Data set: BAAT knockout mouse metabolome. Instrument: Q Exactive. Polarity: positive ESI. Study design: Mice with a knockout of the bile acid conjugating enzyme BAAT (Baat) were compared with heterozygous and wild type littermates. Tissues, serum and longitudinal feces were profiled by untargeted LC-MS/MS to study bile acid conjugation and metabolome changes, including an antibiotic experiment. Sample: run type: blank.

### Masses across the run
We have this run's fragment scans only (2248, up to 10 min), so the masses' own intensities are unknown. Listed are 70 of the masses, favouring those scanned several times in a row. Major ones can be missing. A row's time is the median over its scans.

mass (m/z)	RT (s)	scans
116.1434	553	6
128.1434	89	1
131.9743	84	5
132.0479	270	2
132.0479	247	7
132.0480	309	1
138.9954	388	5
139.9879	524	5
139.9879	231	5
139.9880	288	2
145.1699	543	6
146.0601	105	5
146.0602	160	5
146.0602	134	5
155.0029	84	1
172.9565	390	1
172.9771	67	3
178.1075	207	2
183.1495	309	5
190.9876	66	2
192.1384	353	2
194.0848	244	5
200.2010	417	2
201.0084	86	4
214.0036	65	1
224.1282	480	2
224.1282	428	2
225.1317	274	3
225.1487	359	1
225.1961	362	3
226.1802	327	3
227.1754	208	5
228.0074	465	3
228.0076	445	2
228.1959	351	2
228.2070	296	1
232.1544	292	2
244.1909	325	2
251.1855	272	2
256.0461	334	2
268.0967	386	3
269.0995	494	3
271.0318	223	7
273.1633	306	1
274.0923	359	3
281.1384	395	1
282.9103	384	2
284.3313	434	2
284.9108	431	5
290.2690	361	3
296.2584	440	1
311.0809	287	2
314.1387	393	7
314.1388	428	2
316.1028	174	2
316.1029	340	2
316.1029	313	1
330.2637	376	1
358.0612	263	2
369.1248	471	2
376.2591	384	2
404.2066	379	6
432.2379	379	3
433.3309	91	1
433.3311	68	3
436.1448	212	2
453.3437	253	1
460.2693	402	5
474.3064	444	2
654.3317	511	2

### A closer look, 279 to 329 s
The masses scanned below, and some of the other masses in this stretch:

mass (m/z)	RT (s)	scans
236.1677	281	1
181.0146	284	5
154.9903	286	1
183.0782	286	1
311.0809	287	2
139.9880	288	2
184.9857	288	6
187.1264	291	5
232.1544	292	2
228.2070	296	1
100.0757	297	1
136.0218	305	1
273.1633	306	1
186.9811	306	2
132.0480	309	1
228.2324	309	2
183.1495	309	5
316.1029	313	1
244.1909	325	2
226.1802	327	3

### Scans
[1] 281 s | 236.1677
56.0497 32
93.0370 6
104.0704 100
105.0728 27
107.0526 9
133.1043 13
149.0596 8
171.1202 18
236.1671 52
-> Tentative formulas, best first: C11H26NO2S+ 0.81. If right, neutral C11H25NO2S, [M+H]+. Under C11H26NO2S+: fragments: 171.1202 C10H19S+, 133.1043 C7H17S+, 107.0526 C4H11OS+, 104.0704 C4H10NO2+, 93.0370 C3H9OS+, 56.0497 C3H6N+.

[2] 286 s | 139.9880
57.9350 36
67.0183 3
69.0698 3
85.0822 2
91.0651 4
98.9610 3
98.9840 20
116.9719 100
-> Likely inorganic or metal-containing ion. Estimated probability 0.80.

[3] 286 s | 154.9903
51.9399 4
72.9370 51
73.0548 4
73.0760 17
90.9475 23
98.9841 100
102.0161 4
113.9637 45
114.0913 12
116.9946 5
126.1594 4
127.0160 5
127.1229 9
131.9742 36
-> Likely inorganic or metal-containing ion. Estimated probability 0.80.

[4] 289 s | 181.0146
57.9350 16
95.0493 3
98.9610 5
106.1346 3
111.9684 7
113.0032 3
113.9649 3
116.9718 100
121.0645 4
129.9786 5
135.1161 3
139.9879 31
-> Likely inorganic or metal-containing ion. Estimated probability 0.80.

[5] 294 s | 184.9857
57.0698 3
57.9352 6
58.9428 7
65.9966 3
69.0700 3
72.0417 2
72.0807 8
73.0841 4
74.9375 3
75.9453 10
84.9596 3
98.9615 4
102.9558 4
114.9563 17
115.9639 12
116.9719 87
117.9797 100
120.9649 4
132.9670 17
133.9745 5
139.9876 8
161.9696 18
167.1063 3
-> Likely inorganic or metal-containing ion. Estimated probability 0.80.

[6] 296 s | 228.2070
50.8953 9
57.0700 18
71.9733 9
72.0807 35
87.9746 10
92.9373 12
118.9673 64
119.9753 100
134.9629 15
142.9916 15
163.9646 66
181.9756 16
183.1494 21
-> Best ion formula, uncertain: C12H26N3O+. The call may need more than this one scan.

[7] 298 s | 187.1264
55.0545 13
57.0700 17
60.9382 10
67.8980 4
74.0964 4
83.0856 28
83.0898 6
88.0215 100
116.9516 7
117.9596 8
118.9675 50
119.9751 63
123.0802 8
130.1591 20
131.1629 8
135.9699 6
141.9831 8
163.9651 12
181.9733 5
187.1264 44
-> Likely 3-cyclohexyl-1,1-dimethylthiourea, CN(C)C(=S)NC1CCCCC1 (C9H18N2S, [M+H]+). Estimated probability 0.72.
Peak formulas, by exact mass:
55.0545 = C4H7+
57.0700 = C4H9+
74.0964 = C4H12N+
83.0856 = C6H11+ (*C1CCCCC1)
88.0215 = C3H6NS+
187.1264 = C9H19N2S+ (precursor)
Structure candidates for C9H18N2S [M+H]+, most likely first:
3-cyclohexyl-1,1-dimethylthiourea, CN(C)C(=S)NC1CCCCC1 (0.72)
other (0.28)

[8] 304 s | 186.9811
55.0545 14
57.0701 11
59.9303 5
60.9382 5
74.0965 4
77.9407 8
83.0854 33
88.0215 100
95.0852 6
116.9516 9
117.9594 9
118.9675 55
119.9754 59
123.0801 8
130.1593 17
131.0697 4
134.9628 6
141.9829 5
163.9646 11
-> Likely inorganic or metal-containing ion. Estimated probability 0.80.

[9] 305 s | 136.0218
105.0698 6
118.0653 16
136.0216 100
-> Best ion formula, uncertain: C7H6NS+. This scan alone may not settle the call.

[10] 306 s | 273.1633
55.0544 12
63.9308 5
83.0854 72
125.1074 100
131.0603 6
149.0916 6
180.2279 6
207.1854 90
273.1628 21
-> Best ion formula, uncertain: C13H25N2O2S+. Estimated probability 0.64.
Peak formulas, by exact mass:
55.0544 = C4H7+
83.0854 = C6H11+
125.1074 = C7H13N2+
131.0603 = C8H7N2+
207.1854 = C13H23N2+
273.1628 = C13H25N2O2S+ (precursor)
Structure candidates for C13H24N2O2S [M+H]+, most likely first:
(cyclohexylamino)-cyclohexyliminomethanesulfinic acid, O=S(O)C(=NC1CCCCC1)NC1CCCCC1 (0.42)
other (0.58)

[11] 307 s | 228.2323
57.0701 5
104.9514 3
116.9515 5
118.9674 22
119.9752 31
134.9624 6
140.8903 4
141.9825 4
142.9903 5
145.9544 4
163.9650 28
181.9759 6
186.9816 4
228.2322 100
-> Likely inorganic or metal-containing ion. Estimated probability 0.80.

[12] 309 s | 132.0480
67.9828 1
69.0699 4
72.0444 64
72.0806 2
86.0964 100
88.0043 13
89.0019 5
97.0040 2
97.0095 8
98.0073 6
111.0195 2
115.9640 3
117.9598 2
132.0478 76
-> Ion formula C5H10NOS+; adduct and structure open. Possibly formed in the source.

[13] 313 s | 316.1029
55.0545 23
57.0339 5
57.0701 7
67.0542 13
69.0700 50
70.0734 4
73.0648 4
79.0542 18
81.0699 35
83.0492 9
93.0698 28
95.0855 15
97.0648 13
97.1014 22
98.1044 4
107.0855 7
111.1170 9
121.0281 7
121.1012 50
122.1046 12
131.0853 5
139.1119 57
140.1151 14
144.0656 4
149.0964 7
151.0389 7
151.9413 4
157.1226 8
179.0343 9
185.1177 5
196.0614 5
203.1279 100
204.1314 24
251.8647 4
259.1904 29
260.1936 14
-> Fragments with one fitting formula: 157.1226 C9H17O2+, 111.1170 C8H15+, 107.0855 C8H11+, 97.1014 C7H13+, 97.0648 C6H9O+, 95.0855 C7H11+, 93.0698 C7H9+, 83.0492 C5H7O+, 81.0699 C6H9+, 79.0542 C6H7+, 69.0700 C5H9+, 67.0542 C5H7+, 57.0701 C4H9+, 57.0339 C3H5O+, 55.0545 C4H7+.

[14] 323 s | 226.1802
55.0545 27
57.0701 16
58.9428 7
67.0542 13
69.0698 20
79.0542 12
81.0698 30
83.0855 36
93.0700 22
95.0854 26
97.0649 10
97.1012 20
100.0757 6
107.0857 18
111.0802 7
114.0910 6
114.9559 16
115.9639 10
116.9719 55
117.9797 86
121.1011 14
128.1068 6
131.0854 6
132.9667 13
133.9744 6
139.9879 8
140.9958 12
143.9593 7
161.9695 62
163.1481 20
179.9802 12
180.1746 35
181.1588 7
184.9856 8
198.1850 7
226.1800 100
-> Best ion formula, uncertain: C13H24NO2+. Estimated probability 0.81.
Peak formulas, by exact mass:
55.0545 = C4H7+
57.0701 = C4H9+
67.0542 = C5H7+
69.0698 = C5H9+
79.0542 = C6H7+
81.0698 = C6H9+
83.0855 = C6H11+
93.0700 = C7H9+
95.0854 = C7H11+
97.0649 = C6H9O+
97.1012 = C7H13+
100.0757 = C5H10NO+
107.0857 = C8H11+
111.0802 = C7H11O+
114.0910 = C6H12NO+
121.1011 = C9H13+
128.1068 = C7H14NO+
131.0854 = C10H11+
163.1481 = C12H19+
180.1746 = C12H22N+
181.1588 = C12H21O+
198.1850 = C12H24NO+
226.1800 = C13H24NO2+ (precursor)
Structure candidates for C13H25NO3 [M+H-H2O]+, most likely first:
13-amino-13-oxotridecanoic acid, NC(=O)CCCCCCCCCCCC(=O)O (in silico) (0.11)
other (0.89)

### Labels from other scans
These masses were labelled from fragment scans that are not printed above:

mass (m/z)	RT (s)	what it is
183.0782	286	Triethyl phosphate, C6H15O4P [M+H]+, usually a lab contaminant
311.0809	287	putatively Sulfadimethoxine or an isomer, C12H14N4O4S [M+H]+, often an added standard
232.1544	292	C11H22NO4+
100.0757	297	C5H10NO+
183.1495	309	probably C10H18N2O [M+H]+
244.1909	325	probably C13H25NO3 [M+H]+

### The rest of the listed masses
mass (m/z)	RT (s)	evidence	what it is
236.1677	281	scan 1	unassigned
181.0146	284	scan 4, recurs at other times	probably an inorganic or metal-containing ion (perhaps background, or a peak's tail)
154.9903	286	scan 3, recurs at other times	probably an inorganic or metal-containing ion (perhaps background, or a peak's tail)
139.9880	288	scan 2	probably an inorganic or metal-containing ion
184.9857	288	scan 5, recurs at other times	probably an inorganic or metal-containing ion (perhaps background, or a peak's tail)
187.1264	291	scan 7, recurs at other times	likely 3-cyclohexyl-1,1-dimethylthiourea, C9H18N2S [M+H]+ (perhaps background, or a peak's tail)
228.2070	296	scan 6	tentatively C12H26N3O+
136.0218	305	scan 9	tentatively C7H6NS+
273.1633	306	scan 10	tentatively C13H25N2O2S+
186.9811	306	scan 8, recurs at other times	probably an inorganic or metal-containing ion (perhaps background, or a peak's tail)
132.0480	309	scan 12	probably C5H10NOS+
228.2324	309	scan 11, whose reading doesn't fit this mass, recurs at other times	unassigned (perhaps background, or a peak's tail)
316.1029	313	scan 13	unassigned
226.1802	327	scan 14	tentatively C13H24NO2+